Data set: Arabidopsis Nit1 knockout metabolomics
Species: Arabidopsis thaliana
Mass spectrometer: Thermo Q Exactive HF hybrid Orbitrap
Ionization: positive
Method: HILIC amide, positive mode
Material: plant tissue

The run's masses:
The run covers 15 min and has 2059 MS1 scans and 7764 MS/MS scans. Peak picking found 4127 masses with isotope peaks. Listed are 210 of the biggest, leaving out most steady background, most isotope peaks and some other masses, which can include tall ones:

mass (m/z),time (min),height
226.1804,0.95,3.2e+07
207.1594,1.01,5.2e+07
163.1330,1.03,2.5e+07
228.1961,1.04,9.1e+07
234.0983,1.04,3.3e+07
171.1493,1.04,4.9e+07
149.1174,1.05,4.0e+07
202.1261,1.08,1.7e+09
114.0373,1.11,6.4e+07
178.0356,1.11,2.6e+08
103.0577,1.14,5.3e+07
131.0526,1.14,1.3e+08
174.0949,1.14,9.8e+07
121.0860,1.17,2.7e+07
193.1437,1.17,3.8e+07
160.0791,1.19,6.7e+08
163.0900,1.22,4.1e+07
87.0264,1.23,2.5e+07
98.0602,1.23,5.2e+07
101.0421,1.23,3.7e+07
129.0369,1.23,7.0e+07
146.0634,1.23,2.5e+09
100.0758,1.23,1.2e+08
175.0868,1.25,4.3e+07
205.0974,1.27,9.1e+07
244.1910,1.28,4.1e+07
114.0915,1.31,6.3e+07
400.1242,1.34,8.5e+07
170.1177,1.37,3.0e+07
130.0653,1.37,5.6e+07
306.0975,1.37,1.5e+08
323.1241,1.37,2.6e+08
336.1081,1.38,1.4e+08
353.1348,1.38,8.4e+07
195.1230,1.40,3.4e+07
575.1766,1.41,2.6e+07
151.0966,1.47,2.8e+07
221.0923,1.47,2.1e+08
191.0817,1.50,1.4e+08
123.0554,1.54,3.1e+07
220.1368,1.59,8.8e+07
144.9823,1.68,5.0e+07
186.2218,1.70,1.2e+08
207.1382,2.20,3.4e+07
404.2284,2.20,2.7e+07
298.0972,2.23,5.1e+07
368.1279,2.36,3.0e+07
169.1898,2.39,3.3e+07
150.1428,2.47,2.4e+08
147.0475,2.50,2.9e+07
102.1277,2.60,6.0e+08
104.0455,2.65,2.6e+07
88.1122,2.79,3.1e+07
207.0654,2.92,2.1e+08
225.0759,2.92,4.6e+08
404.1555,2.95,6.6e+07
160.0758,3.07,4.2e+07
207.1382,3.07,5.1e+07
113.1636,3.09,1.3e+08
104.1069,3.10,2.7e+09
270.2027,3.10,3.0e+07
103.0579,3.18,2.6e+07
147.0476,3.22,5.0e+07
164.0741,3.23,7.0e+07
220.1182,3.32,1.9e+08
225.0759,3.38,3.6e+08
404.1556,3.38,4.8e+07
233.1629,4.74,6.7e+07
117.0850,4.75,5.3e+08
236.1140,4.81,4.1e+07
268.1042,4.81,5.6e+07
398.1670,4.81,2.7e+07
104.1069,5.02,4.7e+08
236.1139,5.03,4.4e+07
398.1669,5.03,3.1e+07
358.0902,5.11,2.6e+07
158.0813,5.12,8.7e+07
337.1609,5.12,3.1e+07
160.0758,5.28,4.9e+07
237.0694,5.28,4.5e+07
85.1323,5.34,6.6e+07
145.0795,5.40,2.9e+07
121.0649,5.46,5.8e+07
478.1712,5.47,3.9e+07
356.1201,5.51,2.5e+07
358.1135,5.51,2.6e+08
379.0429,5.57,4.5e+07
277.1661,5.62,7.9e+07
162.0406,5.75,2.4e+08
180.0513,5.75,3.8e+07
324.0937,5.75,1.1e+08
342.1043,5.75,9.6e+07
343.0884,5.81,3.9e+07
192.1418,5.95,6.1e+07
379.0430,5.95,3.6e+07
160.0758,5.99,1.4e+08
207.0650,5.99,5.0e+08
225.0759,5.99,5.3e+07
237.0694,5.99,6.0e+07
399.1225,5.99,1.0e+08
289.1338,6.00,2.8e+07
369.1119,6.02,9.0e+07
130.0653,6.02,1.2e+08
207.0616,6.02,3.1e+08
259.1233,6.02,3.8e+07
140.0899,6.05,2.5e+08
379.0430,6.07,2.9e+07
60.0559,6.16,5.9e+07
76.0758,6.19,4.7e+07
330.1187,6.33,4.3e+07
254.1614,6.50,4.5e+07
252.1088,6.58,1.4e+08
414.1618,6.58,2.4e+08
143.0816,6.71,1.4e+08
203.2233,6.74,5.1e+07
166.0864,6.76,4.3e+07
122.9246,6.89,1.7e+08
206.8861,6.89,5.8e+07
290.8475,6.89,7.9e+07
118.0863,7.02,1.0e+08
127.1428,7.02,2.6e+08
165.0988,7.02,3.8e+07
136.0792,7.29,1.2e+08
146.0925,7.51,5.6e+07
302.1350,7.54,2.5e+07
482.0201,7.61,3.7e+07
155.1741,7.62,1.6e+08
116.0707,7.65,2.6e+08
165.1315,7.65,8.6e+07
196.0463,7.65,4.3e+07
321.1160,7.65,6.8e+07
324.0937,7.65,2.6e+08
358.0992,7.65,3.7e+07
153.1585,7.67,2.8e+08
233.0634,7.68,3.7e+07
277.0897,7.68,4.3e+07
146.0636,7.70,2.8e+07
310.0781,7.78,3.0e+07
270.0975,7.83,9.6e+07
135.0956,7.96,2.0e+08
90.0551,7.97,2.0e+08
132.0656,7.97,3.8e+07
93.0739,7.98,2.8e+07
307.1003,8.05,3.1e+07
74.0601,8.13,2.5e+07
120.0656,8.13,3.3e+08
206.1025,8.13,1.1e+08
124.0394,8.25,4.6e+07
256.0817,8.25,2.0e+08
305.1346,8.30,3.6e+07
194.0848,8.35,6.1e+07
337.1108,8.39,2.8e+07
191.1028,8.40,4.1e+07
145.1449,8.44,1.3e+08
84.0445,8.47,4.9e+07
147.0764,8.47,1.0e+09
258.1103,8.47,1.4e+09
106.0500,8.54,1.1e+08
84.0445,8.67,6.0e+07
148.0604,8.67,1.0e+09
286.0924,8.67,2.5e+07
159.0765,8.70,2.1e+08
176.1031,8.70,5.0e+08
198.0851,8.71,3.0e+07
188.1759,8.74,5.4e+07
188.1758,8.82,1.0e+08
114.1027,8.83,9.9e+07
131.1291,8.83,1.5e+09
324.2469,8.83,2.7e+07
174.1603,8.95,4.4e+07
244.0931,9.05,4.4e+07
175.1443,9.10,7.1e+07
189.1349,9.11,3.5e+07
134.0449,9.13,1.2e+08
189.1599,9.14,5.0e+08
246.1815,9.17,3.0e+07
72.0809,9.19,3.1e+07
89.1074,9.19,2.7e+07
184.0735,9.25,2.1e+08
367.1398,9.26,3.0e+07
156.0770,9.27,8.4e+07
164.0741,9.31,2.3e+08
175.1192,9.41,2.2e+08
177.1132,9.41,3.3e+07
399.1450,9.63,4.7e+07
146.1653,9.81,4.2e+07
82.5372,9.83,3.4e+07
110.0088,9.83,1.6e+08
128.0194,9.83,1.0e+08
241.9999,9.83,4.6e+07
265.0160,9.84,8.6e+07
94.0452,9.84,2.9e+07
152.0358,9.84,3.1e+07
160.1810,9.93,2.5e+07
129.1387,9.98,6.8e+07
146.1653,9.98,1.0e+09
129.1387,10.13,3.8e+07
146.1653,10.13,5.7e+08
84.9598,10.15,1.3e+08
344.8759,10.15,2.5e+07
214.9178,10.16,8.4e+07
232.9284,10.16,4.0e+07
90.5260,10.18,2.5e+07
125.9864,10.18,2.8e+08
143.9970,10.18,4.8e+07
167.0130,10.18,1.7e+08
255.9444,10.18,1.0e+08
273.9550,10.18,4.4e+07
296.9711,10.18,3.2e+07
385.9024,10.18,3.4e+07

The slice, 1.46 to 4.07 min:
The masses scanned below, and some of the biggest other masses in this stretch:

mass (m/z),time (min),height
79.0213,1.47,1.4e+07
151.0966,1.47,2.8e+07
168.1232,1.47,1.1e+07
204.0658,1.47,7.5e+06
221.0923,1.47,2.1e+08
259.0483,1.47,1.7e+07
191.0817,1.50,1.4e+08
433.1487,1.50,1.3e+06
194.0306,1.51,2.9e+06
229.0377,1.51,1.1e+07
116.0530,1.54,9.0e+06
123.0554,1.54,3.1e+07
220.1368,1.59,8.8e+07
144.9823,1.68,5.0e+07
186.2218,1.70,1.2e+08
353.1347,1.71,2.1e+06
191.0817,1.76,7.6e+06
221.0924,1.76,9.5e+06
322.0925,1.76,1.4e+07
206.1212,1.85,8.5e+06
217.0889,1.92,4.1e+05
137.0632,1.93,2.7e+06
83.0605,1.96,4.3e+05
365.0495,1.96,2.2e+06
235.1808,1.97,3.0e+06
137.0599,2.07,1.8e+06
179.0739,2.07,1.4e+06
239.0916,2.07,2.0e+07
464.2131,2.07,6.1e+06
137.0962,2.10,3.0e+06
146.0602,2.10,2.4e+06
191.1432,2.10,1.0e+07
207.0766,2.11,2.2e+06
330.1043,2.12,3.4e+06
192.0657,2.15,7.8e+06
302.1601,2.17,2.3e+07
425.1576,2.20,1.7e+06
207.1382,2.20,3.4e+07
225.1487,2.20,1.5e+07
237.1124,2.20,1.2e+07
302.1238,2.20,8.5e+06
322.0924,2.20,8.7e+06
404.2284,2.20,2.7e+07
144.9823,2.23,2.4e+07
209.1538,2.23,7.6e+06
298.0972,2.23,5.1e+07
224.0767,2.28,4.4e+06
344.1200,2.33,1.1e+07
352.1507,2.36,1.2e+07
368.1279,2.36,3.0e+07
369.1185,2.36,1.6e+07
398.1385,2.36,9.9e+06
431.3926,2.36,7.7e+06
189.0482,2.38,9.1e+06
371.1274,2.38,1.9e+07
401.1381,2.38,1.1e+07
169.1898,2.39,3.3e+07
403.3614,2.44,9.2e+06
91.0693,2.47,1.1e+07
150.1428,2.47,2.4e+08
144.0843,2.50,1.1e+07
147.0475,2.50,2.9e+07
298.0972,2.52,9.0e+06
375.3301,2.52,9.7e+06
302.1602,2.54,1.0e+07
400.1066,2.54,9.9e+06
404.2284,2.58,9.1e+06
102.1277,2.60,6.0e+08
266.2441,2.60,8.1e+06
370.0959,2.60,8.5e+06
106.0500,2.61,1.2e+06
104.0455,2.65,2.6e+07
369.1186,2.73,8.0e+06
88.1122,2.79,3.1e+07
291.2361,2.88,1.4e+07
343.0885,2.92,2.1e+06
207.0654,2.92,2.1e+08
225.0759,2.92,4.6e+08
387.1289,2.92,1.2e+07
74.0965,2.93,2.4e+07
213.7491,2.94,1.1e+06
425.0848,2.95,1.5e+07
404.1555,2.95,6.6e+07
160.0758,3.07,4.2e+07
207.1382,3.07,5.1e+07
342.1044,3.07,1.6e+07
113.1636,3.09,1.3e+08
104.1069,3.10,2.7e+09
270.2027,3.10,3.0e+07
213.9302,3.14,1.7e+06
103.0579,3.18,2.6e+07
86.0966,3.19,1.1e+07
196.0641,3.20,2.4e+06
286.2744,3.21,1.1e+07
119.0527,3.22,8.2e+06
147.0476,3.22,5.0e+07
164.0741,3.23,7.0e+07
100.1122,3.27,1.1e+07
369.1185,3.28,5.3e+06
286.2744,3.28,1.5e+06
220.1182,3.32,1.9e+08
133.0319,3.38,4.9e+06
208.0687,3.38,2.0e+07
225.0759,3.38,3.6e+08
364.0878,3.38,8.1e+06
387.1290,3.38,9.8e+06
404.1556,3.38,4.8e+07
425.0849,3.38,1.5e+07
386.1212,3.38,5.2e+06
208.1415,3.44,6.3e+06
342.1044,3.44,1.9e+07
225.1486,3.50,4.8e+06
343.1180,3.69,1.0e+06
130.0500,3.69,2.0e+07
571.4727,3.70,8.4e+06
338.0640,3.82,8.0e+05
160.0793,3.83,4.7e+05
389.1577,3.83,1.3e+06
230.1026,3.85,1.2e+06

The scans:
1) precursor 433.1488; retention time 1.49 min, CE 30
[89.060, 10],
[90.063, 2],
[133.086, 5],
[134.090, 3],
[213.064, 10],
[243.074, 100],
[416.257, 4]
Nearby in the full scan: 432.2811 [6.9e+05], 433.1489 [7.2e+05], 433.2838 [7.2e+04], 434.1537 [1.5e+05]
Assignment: Low-mass fragments fit 89.060 C4H9O2+. Ranked ion formulas (unconfirmed): C16H26N4O8P+, score 0.33.

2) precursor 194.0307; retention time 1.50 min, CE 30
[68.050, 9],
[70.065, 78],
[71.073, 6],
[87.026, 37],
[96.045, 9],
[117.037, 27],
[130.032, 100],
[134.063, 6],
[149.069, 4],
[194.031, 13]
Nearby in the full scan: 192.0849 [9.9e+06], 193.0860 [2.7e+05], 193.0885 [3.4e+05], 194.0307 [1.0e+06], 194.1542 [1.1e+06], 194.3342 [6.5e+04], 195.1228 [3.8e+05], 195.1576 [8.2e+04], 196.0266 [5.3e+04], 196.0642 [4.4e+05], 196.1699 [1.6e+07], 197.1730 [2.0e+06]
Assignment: Tentative composition C6H12NO2S2+. The spectrum may be mixed.
Chance of each structure for C6H11NO2S2 [M+H]+: C[S+]([O-])C=CCCNC(=O)S (in silico) (0.14); none of these (0.86)

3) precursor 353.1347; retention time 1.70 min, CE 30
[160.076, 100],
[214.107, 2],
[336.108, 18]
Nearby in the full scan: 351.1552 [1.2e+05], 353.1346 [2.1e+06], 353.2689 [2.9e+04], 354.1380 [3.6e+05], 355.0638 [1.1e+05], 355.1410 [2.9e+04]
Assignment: Composition C16H21N2O7+; not identified further.
Chance of each structure for C16H17NO7 [M+NH4]+: Nc1ccc2cc(OC3OC(C(=O)O)C(O)C(O)C3O)ccc2c1 (0.10); Nc1c(OC2OC(C(=O)O)C(O)C(O)C2O)ccc2ccccc12 (0.04); none of these (0.86)

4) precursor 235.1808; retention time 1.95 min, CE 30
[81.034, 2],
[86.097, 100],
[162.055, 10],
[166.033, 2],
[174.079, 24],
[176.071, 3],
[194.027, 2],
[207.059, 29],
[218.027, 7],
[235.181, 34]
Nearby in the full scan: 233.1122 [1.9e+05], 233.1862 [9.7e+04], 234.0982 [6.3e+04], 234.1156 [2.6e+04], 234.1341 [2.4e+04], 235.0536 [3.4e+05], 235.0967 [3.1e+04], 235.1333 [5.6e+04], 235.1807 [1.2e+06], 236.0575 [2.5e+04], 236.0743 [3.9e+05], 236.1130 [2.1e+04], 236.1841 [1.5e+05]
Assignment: C14H23N2O+; most likely C14H22N2O as [M+H]+. No structure assigned. A better scan would help confirm this.

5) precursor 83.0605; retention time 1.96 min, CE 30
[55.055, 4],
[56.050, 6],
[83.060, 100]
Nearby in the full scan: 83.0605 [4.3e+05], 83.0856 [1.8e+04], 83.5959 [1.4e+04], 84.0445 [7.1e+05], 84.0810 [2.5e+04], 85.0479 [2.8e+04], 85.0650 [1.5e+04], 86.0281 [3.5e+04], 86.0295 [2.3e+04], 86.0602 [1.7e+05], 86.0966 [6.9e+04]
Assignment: Precursor loses HCN to 56.050. C4H7N2+; most likely C4H6N2 as [M+H]+. No structure assigned.
Chance of each structure for C4H6N2 [M+H]+: Fomepizole, Cc1cn[nH]c1 (0.09); 4-methylimidazole, Cc1cnc[nH]1 (0.05); N-methylpyrazole, Cn1cccn1 (0.04); 5-methyl-1H-pyrazole, Cc1ccn[nH]1 (0.03); 1-Methylimidazole, Cn1ccnc1 (0.03); none of these (0.76)

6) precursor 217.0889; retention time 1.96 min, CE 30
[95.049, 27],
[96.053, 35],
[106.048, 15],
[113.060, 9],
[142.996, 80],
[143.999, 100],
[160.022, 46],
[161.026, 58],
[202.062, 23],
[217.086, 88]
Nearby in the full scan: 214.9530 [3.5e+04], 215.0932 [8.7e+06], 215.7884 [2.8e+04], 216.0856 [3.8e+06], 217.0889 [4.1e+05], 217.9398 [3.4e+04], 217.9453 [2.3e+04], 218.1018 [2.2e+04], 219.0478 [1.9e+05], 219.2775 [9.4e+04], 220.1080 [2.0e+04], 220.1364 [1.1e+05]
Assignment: Probably not a sample metabolite as such: magnesium adduct ion, MgC4H16N3O4Na+.

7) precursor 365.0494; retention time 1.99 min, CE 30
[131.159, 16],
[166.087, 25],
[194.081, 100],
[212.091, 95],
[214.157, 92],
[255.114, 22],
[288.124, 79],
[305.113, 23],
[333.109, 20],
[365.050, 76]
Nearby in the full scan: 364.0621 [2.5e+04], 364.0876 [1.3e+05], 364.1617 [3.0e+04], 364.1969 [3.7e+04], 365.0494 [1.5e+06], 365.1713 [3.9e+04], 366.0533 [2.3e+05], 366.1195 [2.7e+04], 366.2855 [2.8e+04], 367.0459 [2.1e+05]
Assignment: Tentative composition C12H22KO6S2+. This ion alone may not settle the call.

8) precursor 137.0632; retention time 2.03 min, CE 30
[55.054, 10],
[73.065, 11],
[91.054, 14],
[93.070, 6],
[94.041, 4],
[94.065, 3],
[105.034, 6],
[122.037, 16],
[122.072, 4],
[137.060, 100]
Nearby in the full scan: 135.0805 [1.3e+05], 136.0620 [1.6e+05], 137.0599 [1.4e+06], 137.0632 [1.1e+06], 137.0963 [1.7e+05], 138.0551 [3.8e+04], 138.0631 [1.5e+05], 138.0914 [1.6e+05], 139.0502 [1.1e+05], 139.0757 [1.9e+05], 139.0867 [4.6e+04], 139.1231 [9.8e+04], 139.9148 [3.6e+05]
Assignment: Low-mass fragments fit 73.065 C4H9O+. The spectrum may be mixed.

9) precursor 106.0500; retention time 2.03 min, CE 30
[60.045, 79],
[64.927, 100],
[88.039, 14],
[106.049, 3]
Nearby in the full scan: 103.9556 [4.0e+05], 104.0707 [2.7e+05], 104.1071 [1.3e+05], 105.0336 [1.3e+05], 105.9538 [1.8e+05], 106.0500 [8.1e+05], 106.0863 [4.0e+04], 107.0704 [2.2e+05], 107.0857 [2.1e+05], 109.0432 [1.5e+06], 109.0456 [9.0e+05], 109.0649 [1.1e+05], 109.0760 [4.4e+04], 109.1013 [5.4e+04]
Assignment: Precursor loses H2O to 88.039, CH2O2 to 60.045. C3H8NO3+; most likely C3H7NO3 as [M+H]+. No structure assigned. Some main peaks are unassigned, so the spectrum may be mixed.

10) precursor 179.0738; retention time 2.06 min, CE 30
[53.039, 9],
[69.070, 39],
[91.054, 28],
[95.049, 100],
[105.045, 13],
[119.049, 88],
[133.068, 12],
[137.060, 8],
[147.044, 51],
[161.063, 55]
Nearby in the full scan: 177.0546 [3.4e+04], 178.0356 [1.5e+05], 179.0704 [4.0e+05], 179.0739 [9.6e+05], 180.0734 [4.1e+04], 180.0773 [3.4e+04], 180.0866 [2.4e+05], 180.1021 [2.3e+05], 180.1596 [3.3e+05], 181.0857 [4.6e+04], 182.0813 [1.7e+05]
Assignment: Precursor loses H2O to 161.063, CH2O2 to 133.068. C7H15O3S+; most likely C7H14O3S as [M+H]+. No structure assigned.

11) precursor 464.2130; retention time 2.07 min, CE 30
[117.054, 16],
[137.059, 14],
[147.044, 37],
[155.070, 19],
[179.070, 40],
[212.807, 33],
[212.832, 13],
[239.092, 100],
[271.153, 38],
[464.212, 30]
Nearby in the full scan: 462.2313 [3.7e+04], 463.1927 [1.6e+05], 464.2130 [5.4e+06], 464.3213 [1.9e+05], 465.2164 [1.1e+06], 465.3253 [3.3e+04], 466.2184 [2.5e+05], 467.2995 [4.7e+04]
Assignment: Tentative composition C20H34NO11+.

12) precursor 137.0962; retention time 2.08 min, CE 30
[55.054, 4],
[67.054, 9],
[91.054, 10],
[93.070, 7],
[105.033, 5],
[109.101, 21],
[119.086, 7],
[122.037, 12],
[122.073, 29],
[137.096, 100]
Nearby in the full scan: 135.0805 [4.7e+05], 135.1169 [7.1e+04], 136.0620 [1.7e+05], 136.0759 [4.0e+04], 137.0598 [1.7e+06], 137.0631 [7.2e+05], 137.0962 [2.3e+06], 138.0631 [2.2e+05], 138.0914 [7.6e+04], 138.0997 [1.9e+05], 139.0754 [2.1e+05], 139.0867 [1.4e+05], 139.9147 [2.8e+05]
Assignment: Precursor loses CO to 109.101, C2H6O to 91.054. Peaks explained: 119.086 C9H11+, 109.101 C8H13+, 93.070 C7H9+, 91.054 C7H7+, 67.054 C5H7+, 55.054 C4H7+. C9H13O+; most likely C9H12O as [M+H]+. No structure assigned. The spectrum may be mixed.
Chance of each structure for C9H12O [M+H]+: 2,4,4-trimethylcyclohexa-2,5-dien-1-one, CC1=CC(C)(C)C=CC1=O (0.11); 2,3,6-Trimethylphenol, Cc1ccc(C)c(O)c1C (0.11); 2,3,5-trimethylphenol, Cc1cc(C)c(C)c(O)c1 (0.09); 2,3,4-trimethylcyclohexa-2,5-dien-1-one, CC1=C(C)C(C)C=CC1=O (0.06); 3,4,5-trimethylphenol, Cc1cc(O)cc(C)c1C (0.06); none of these (0.57)

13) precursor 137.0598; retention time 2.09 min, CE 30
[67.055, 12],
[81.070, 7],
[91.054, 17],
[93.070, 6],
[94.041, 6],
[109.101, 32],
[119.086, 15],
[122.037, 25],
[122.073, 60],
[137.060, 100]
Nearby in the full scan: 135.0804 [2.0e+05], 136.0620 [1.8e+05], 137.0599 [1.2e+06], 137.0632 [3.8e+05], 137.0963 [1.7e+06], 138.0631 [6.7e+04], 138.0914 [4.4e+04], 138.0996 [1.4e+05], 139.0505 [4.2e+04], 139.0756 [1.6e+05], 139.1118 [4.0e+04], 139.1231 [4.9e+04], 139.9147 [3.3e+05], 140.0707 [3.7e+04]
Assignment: C8H9O2+; most likely C8H8O2 as [M+H]+. No structure assigned. The spectrum may be mixed.

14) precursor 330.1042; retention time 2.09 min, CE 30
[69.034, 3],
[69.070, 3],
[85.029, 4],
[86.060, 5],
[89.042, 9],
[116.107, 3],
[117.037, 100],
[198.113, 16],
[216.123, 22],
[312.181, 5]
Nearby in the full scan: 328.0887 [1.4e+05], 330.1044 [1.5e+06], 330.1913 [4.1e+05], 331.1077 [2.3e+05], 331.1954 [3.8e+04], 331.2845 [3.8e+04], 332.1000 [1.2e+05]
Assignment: Assigned product ions: 216.123 C10H18NO4+, 198.113 C10H16NO3+, 117.037 C5H9OS+. Tentative composition C11H24NO6S2+.

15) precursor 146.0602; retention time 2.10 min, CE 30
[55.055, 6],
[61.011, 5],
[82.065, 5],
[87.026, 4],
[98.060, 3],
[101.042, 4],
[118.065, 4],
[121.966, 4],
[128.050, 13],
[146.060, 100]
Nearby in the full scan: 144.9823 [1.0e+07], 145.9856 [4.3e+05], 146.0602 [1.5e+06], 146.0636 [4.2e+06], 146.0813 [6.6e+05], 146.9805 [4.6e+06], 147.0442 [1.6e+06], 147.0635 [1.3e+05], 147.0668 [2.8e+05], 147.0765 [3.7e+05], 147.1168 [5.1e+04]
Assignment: Precursor loses H2O to 128.050, CO to 118.065. Composition C9H8NO+; not identified further. The spectrum may be mixed.

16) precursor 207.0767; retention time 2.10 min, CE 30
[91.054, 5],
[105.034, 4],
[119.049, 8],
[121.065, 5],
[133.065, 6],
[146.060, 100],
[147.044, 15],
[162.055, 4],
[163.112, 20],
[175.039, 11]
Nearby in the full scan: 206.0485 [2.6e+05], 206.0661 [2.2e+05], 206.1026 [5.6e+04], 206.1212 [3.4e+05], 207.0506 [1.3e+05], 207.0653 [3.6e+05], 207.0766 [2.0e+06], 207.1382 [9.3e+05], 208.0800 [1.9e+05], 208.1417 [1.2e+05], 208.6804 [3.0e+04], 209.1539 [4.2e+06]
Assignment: Fragment formulas: 147.044 C9H7O2+, 146.060 C9H8NO+, 133.065 C9H9O+, 119.049 C8H7O+. C10H11N2O3+; most likely C10H10N2O3 as [M+H]+. No structure assigned.

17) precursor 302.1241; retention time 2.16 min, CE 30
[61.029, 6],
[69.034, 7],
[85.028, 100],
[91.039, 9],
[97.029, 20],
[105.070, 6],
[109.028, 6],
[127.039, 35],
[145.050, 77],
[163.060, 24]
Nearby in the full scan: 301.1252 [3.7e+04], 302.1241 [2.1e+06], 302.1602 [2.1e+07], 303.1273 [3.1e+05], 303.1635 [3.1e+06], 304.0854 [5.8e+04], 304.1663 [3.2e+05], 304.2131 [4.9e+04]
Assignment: Tentatively Benzoyl-beta-D-glucoside, O=C(OC1OC(CO)C(O)C(O)C1O)c1ccccc1 or a related isomer (C13H16O7, [M+NH4]+). The spectrum may be mixed.

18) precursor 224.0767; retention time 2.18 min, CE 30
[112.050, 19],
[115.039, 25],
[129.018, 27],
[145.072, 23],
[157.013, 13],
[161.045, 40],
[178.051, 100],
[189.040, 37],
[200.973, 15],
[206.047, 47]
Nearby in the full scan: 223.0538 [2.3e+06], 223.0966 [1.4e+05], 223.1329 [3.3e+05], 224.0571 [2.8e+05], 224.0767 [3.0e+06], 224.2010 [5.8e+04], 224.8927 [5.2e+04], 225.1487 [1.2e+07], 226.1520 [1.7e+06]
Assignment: Precursor loses H2O + NH3 to 189.040. Fragments: 189.040 C7H9O6+, 161.045 C6H9O5+, 129.018 C5H5O4+, 115.039 C5H7O3+. C7H14NO7+; most likely C7H10O7 as [M+NH4]+. No structure assigned.

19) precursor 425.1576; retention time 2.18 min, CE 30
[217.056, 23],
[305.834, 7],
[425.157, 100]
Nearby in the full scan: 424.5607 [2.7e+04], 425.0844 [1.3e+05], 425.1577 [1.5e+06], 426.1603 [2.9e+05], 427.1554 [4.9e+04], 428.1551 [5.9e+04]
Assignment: Composition C19H30KO8+; not identified further. This ion alone may not settle the call.

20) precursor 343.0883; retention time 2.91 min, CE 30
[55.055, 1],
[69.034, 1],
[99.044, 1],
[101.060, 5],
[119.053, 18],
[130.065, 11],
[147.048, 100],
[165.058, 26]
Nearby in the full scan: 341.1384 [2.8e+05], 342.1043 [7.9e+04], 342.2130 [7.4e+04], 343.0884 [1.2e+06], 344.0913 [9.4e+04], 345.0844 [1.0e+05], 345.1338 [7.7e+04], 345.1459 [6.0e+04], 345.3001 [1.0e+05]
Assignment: Low-mass fragments fit 130.065 C9H8N+. Ranked ion formulas (unconfirmed): C15H20ClN2O3S+, score 0.20.

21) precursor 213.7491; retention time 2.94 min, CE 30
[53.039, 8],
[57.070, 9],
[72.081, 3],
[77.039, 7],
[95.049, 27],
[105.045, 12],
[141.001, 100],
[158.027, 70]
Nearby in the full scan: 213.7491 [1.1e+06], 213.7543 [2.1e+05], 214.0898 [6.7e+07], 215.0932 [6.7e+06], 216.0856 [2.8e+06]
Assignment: Not annotated. The spectrum may be mixed.

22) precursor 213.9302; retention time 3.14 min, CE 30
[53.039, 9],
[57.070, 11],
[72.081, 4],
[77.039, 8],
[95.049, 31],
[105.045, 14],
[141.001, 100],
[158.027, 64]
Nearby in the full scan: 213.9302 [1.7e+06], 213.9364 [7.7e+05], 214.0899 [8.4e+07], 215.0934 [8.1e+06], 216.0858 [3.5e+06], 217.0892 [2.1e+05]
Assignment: No annotation. The spectrum may be mixed.

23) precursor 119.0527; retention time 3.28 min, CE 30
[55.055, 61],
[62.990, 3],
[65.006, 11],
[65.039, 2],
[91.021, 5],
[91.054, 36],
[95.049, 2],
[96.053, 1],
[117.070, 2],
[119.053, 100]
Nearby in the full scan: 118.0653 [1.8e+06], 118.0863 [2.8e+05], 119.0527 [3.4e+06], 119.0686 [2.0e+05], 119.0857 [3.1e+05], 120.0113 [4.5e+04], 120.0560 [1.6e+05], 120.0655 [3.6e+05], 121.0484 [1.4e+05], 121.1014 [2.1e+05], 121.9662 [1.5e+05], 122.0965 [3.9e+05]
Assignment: C5H11OS+; most likely C5H10OS as [M+H]+. No structure assigned.

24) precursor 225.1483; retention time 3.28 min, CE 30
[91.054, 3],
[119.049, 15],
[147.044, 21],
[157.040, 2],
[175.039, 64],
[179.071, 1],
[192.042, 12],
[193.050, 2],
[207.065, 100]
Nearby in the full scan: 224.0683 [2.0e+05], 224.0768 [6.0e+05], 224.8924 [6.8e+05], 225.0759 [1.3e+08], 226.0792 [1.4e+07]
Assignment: Composition C13H21O3+; not identified further. A better scan would help confirm this. Some main peaks are unassigned, so the spectrum may be mixed. The spectrum may be mixed.

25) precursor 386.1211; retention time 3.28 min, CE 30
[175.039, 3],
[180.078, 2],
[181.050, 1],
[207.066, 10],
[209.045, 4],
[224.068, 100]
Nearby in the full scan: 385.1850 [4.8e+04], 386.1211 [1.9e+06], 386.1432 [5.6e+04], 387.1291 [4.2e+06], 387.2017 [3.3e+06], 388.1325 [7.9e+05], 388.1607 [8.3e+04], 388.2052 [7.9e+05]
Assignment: Precursor loses C6H10O5 to 224.068. Ranked ion formulas (unconfirmed): C13H25NO10P+, score 0.54; C18H21NNaO7+, score 0.36.

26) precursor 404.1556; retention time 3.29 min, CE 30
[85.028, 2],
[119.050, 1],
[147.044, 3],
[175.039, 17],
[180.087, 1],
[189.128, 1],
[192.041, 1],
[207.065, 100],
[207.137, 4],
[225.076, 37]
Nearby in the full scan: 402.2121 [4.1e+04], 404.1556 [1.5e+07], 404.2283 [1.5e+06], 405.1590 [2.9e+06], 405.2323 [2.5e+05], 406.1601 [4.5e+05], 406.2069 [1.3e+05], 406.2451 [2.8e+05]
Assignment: Peaks explained: 225.076 C11H13O5+, 207.065 C11H11O4+, 175.039 C10H7O3+. Tentatively Sinapic acid O-glucoside, COc1cc(C=CC(=O)O)cc(OC)c1OC1OC(CO)C(O)C(O)C1O or a related isomer (C17H22O10, [M+NH4]+).
Chance of each structure for C17H22O10 [M+NH4]+: Sinapic acid O-glucoside, COc1cc(C=CC(=O)O)cc(OC)c1OC1OC(CO)C(O)C(O)C1O (0.38); Sinapoylhexoside, COc1cc(C=CC(=O)OC2OC(CO)C(O)C(O)C2O)cc(OC)c1O (0.38); none of these (0.24)

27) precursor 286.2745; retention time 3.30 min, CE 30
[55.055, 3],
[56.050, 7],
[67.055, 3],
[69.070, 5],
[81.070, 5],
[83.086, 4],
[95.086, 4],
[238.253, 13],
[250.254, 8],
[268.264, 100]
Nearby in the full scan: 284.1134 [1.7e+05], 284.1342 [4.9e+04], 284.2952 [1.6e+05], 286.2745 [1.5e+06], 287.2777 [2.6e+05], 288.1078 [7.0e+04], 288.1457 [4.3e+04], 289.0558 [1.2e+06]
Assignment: Precursor loses H2O to 268.264. Peaks explained: 268.264 C17H34NO+, 250.254 C17H32N+, 238.253 C16H32N+, 81.070 C6H9+, 69.070 C5H9+, 56.050 C3H6N+. C17H36NO2+; most likely C17H35NO2 as [M+H]+. No structure assigned.

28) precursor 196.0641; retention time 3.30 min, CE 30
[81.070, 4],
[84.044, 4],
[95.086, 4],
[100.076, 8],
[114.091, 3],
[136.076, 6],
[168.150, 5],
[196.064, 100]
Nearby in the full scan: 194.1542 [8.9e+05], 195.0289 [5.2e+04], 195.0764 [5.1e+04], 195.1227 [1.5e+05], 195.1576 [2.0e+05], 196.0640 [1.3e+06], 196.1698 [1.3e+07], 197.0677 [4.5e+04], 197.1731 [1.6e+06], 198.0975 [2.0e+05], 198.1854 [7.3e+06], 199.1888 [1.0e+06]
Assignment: Assigned product ions: 100.076 C5H10NO+, 81.070 C6H9+. Likely MES, O=S(=O)(O)CCN1CCOCC1 (C6H13NO4S, [M+H]+). The spectrum may be mixed.
Chance of each structure for C6H13NO4S [M+H]+: MES, O=S(=O)(O)CCN1CCOCC1 (0.71); none of these (0.29)

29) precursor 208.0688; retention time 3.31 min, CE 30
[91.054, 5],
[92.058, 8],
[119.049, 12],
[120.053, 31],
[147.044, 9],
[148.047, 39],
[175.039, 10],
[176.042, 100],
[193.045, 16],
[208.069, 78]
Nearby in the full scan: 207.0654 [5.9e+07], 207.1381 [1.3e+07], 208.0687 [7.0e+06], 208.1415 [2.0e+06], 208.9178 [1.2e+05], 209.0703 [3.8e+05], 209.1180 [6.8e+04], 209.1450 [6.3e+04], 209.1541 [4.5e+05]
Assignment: Precursor loses CH4O to 176.042, C2H4O2 to 148.047. Composition C11H11O4+; not identified further. The selected precursor is its M+1 isotope peak.

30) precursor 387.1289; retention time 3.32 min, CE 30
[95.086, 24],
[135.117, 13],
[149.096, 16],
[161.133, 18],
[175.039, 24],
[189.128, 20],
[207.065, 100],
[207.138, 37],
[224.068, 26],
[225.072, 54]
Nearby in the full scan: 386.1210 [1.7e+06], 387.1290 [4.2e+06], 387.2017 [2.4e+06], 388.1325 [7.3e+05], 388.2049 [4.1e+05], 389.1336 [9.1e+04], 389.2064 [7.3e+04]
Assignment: Elutes with scan 26, and the two masses fit one molecule, C17H22O10, as [M+NH4]+ there and [M+H]+ here. Without that clue: Precursor loses C6H12O6 to 207.065. Peaks explained: 207.138 C13H19O2+, 207.065 C11H11O4+. Tentatively Sinapoylhexoside, COc1cc(C=CC(=O)OC2OC(CO)C(O)C(O)C2O)cc(OC)c1O or a related isomer (C17H22O10, [M+H]+).
Chance of each structure for C17H22O10 [M+H]+: Sinapoylhexoside, COc1cc(C=CC(=O)OC2OC(CO)C(O)C(O)C2O)cc(OC)c1O (0.25); Sinapic acid O-glucoside, COc1cc(C=CC(=O)O)cc(OC)c1OC1OC(CO)C(O)C(O)C1O (0.05); none of these (0.70)

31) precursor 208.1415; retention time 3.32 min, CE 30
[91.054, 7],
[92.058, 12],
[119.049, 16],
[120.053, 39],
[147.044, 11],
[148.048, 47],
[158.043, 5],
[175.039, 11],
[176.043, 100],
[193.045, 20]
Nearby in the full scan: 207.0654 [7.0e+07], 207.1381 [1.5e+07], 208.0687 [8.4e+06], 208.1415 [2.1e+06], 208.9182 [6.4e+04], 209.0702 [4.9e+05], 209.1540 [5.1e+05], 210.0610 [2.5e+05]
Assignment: Tentative composition C13H19O2+. The selected precursor is its M+1 isotope peak. The spectrum may be mixed.

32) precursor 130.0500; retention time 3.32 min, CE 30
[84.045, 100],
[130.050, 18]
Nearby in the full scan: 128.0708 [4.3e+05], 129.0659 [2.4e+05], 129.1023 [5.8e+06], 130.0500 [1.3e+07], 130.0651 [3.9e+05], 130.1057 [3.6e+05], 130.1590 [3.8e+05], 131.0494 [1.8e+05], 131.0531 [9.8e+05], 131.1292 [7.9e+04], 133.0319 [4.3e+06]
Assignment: Precursor loses CH2O2 to 84.045. Composition C5H8NO3+; not identified further. A better scan would help confirm this.
Chance of each structure for C5H7NO3 [M+H]+: Pyroglutamic acid, O=C1CCC(C(=O)O)N1 (0.27); 2-methylidene-1,3-oxazolidine-4-carboxylic acid, C=C1NC(C(=O)O)CO1 (0.04); 6-oxa-1-azabicyclo[3.1.0]hexane-2-carboxylic acid, O=C(O)C1CCC2ON21 (0.03); none of these (0.66)

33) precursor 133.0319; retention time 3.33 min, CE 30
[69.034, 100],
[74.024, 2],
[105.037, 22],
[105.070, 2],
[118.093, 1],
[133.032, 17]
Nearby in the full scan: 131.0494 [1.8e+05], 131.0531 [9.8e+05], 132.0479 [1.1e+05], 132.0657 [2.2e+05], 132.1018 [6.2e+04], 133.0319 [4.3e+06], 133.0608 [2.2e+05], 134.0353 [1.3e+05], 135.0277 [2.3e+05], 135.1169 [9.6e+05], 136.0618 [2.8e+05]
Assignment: Precursor loses CO to 105.037. Tentative composition C5H9O2S+.
Chance of each structure for C5H8O2S [M+H]+: methylsulfanyl 2-methylprop-2-enoate, C=C(C)C(=O)OSC (0.37); none of these (0.63)

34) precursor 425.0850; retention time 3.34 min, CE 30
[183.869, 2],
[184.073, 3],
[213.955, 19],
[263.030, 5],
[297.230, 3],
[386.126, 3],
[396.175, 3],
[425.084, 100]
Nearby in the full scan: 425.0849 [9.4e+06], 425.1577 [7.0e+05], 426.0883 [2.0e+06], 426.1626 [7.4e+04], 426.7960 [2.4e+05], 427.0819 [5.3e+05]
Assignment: Comes out with scan 26, and together they fit one molecule, C17H22O10, as [M+NH4]+ there and [M+K]+ here. So this ion is probably C17H22KO10+.

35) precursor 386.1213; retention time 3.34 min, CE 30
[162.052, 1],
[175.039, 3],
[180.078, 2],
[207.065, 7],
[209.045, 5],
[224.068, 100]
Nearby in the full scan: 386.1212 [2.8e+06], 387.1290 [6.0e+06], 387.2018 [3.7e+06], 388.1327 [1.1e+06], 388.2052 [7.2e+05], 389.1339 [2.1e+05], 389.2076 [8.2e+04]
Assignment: Precursor loses C6H10O5 to 224.068. Ranked ion formulas (unconfirmed): C18H21NNaO7+, score 0.51; C13H25NO10P+, score 0.15. If right, neutral C18H21NO7, [M+Na]+.

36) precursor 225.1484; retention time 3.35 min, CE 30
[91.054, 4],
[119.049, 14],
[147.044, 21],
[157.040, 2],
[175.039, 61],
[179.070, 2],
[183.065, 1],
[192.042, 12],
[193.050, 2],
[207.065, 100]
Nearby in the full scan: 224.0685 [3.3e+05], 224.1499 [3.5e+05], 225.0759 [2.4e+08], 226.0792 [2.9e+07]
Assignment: Composition C13H21O3+; not identified further. A better scan would help confirm this. Some main peaks are unassigned, so the spectrum may be mixed. The spectrum may be mixed.

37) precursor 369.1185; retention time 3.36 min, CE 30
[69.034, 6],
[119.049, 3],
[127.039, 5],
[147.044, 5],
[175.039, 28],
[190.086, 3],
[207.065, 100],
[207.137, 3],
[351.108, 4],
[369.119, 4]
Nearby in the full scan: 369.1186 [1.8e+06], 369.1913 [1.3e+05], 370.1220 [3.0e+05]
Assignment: Precursor loses C6H10O5 to 207.065. Assigned product ions: 207.065 C11H11O4+, 175.039 C10H7O3+, 147.044 C9H7O2+, 127.039 C6H7O3+, 69.034 C4H5O+. Tentatively Sinapoylhexoside, COc1cc(C=CC(=O)OC2OC(CO)C(O)C(O)C2O)cc(OC)c1O or a related isomer (C17H22O10, [M+H-H2O]+).
Chance of each structure for C17H22O10 [M+H-H2O]+: Sinapoylhexoside, COc1cc(C=CC(=O)OC2OC(CO)C(O)C(O)C2O)cc(OC)c1O (0.28); COc1cc(C=CC(=O)OC(C=O)C(O)C(O)C(O)CO)cc(OC)c1O (0.07); COc1cc(C=CC(=O)OC2C(O)OC(CO)C(O)C2O)cc(OC)c1O (in silico) (0.03); none of these (0.62)

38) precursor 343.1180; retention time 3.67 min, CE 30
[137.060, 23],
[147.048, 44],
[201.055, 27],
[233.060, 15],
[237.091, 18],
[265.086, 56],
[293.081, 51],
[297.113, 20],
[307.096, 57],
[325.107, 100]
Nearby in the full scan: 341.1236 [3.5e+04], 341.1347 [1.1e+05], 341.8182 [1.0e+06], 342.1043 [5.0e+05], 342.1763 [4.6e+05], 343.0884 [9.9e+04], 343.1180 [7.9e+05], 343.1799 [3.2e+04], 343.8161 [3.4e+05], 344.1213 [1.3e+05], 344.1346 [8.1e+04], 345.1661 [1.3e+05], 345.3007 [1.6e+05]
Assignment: Precursor loses H2O to 325.107, 2 H2O to 307.096, CH2O2 to 297.113. Tentatively Decarboxylated 8,5'-diferulic acid, COc1cc(C=Cc2cc(C=CC(=O)O)cc(OC)c2O)ccc1O or a related isomer (C19H18O6, [M+H]+).
Chance of each structure for C19H18O6 [M+H]+: Decarboxylated 8,5'-diferulic acid, COc1cc(C=Cc2cc(C=CC(=O)O)cc(OC)c2O)ccc1O (0.09); COc1cc(C=Cc2cc(O)c(OC)cc2C=CC(=O)O)ccc1O (0.09); none of these (0.82)

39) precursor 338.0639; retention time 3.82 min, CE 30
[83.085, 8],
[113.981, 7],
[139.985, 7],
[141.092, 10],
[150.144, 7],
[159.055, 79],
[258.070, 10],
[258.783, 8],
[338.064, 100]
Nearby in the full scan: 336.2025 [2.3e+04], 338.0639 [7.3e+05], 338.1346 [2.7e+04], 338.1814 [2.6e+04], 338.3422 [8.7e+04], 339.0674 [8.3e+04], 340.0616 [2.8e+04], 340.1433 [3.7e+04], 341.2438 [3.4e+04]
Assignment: Low-mass fragments fit 159.055 C9H7N2O+, 83.085 C6H11+.

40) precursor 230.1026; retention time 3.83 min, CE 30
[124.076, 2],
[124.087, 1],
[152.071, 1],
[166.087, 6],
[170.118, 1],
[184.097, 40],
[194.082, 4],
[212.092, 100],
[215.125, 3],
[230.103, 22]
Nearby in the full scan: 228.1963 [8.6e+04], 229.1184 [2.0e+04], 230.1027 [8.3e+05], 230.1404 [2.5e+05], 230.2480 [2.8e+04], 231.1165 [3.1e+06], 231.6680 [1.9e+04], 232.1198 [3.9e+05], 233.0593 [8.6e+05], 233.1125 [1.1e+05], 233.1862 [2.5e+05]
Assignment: Precursor loses H2O to 212.092, CH2O2 to 184.097. Likely 1-(4-carboxybutanoyl)pyrrolidine-2-carboxylic acid, O=C(O)CCCC(=O)N1CCCC1C(=O)O (C10H15NO5, [M+H]+).
Chance of each structure for C10H15NO5 [M+H]+: 1-(4-carboxybutanoyl)pyrrolidine-2-carboxylic acid, O=C(O)CCCC(=O)N1CCCC1C(=O)O (0.70); 1-[(3R)-3-carboxybutanoyl]pyrrolidine-2-carboxylic acid, CC(CC(=O)N1CCCC1C(=O)O)C(=O)O (0.03); none of these (0.27)

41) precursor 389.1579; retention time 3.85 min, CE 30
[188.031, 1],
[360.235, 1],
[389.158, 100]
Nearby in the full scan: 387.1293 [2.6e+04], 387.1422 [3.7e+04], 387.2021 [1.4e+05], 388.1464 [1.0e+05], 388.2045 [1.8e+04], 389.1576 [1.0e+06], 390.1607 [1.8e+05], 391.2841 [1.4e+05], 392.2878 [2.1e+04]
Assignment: Composition C16H30KO8+; not identified further. This ion alone may not settle the call.

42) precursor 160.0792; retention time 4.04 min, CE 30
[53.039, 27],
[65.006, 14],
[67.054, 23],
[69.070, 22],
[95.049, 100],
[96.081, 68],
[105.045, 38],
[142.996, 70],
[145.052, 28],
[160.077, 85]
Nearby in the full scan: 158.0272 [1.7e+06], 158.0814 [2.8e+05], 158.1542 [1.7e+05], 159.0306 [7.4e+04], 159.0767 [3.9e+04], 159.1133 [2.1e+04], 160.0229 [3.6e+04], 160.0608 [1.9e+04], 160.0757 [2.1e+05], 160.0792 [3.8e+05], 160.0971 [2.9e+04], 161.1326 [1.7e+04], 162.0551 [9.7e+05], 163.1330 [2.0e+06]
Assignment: Low-mass fragments fit 96.081 C6H10N+, 69.070 C5H9+, 67.054 C5H7+, 53.039 C4H5+.

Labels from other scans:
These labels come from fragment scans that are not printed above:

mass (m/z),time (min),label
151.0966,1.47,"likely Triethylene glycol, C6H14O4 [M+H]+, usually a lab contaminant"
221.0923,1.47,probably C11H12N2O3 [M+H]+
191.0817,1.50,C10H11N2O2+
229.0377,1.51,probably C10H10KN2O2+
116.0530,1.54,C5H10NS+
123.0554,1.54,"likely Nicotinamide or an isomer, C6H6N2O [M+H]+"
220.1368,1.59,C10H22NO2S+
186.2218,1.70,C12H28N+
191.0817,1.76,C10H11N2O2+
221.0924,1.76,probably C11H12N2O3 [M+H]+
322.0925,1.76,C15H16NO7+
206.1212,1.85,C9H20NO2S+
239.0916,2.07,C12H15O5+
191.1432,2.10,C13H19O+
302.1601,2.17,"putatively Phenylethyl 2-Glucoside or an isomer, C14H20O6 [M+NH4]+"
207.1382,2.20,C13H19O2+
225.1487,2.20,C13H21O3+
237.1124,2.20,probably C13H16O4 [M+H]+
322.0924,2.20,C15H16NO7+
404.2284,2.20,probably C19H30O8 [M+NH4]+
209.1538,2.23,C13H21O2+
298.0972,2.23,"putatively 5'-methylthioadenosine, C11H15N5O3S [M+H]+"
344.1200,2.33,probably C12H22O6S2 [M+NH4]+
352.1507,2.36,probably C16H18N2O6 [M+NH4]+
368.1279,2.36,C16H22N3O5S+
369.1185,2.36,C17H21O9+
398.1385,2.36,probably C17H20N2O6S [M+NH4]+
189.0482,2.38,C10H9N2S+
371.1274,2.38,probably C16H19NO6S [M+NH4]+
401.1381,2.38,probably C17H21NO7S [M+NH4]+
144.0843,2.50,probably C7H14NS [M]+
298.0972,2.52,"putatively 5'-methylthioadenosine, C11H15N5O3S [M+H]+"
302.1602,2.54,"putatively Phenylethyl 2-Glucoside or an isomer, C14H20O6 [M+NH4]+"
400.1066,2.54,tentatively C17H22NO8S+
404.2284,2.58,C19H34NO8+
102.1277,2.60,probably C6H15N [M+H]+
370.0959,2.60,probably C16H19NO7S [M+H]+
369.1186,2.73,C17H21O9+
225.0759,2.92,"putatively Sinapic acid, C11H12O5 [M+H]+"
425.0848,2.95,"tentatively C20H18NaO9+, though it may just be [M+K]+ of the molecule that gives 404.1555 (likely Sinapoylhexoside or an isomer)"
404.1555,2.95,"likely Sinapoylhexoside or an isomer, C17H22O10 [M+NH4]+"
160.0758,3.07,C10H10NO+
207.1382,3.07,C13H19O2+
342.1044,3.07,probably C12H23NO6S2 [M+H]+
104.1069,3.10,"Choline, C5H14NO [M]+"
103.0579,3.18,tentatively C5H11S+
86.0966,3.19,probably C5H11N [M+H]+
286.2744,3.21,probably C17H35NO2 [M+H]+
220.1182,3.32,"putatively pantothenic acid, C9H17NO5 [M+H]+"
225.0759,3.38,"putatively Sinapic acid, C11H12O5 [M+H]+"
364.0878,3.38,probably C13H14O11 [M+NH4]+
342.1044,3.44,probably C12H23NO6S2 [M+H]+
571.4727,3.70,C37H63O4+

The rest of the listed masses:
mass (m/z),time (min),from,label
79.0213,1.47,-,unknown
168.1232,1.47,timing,"probably [M+NH4]+ of the molecule that gives 151.0966 (likely Triethylene glycol), usually a lab contaminant"
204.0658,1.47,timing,probably [M+H-NH3]+ of the molecule that gives 221.0923 (C11H12N2O3)
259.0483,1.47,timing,probably [M+K]+ of the molecule that gives 221.0923 (C11H12N2O3)
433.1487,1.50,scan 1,unknown
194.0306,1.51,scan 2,tentatively C6H12NO2S2+ (the spectrum may be mixed)
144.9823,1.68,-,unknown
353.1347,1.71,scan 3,C16H21N2O7+
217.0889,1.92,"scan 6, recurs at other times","probably a magnesium adduct ion (perhaps background, or a peak's tail)"
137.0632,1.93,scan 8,unknown
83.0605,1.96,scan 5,probably C4H6N2 [M+H]+
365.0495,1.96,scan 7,tentatively C12H22KO6S2+
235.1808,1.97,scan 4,probably C14H22N2O [M+H]+
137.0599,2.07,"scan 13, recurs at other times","probably C8H8O2 [M+H]+ (the spectrum may be mixed) (perhaps background, or a peak's tail)"
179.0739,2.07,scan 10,probably C7H14O3S [M+H]+
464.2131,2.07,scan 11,tentatively C20H34NO11+
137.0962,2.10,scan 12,probably C9H12O [M+H]+ (the spectrum may be mixed)
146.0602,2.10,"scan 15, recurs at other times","probably C9H8NO+ (the spectrum may be mixed) (perhaps background, or a peak's tail)"
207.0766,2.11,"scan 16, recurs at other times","probably C10H10N2O3 [M+H]+ (perhaps background, or a peak's tail)"
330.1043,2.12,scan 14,tentatively C11H24NO6S2+
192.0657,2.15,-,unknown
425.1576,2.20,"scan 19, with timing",probably [M+K]+ of the molecule that gives 404.2284 (C19H30O8)
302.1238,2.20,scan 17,"tentatively Benzoyl-beta-D-glucoside or an isomer, C13H16O7 [M+NH4]+ (the spectrum may be mixed)"
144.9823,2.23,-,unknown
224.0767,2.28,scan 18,probably C7H10O7 [M+NH4]+
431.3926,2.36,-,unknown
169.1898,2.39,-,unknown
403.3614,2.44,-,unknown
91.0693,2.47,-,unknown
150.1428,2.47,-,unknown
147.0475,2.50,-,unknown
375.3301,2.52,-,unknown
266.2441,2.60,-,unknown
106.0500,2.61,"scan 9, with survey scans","probably an isotope peak of 104.0455, and not the ion that its scan alone suggests"
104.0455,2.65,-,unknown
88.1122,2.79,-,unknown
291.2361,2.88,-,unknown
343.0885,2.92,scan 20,unknown
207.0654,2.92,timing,probably [M+H-H2O]+ of the molecule that gives 225.0759 (putatively Sinapic acid)
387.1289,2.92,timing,probably [M+H]+ of the molecule that gives 404.1555 (likely Sinapoylhexoside or an isomer)
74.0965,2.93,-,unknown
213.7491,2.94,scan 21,unknown
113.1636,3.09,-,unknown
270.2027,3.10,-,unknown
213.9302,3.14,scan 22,unknown
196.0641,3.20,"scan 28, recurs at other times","likely MES, C6H13NO4S [M+H]+ (the spectrum may be mixed), usually a lab contaminant (perhaps background, or a peak's tail)"
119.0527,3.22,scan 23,probably C5H10OS [M+H]+
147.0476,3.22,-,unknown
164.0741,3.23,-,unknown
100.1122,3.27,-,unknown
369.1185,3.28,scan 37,"tentatively Sinapoylhexoside or an isomer, C17H22O10 [M+H-H2O]+"
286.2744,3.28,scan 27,probably C17H35NO2 [M+H]+
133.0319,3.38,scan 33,tentatively C5H9O2S+
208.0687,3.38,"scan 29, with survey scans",probably an isotope peak of 207.0655
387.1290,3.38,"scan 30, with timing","tentatively Sinapoylhexoside or an isomer, C17H22O10 [M+H]+, though it may just be [M+H]+ of the molecule that gives 404.1556 (tentatively Sinapic acid O-glucoside or an isomer)"
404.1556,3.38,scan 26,"tentatively Sinapic acid O-glucoside or an isomer, C17H22O10 [M+NH4]+"
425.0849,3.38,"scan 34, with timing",probably [M+K]+ of the molecule that gives 404.1556 (tentatively Sinapic acid O-glucoside or an isomer)
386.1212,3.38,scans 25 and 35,unknown
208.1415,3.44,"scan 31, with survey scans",probably an isotope peak of 207.1382
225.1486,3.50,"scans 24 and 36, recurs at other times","probably C13H21O3+ (the spectrum may be mixed) (perhaps background, or a peak's tail)"
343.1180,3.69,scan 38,"tentatively Decarboxylated 8,5'-diferulic acid or an isomer, C19H18O6 [M+H]+"
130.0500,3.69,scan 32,probably C5H8NO3+
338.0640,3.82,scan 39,unknown
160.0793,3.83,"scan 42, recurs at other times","unknown (perhaps background, or a peak's tail)"
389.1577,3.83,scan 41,probably C16H30KO8+
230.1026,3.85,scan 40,"likely 1-(4-carboxybutanoyl)pyrrolidine-2-carboxylic acid, C10H15NO5 [M+H]+"

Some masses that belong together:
- At 1.47 min, 2 masses probably come from one molecule, likely Triethylene glycol (C6H14O4), usually a lab contaminant: 151.0966 [M+H]+ and 168.1232 [M+NH4]+.
- At 1.47 min, 3 masses probably come from one molecule, C11H12N2O3: 221.0923 [M+H]+, 259.0483 [M+K]+ and 204.0658 [M+H-NH3]+.
- At 2.20 min, 2 masses probably come from one molecule, C19H30O8: 404.2284 [M+NH4]+ and 425.1576 [M+K]+.
- At 2.92 min, 2 masses probably come from one molecule, putatively Sinapic acid (C11H12O5): 225.0759 [M+H]+ and 207.0654 [M+H-H2O]+.
- At 2.95 min, 2 masses probably come from one molecule, likely Sinapoylhexoside or an isomer (C17H22O10): 404.1555 [M+NH4]+ and 387.1289 [M+H]+.
- At 3.38 min, 2 masses probably come from one molecule, tentatively Sinapic acid O-glucoside or an isomer (C17H22O10): 404.1556 [M+NH4]+ and 425.0849 [M+K]+.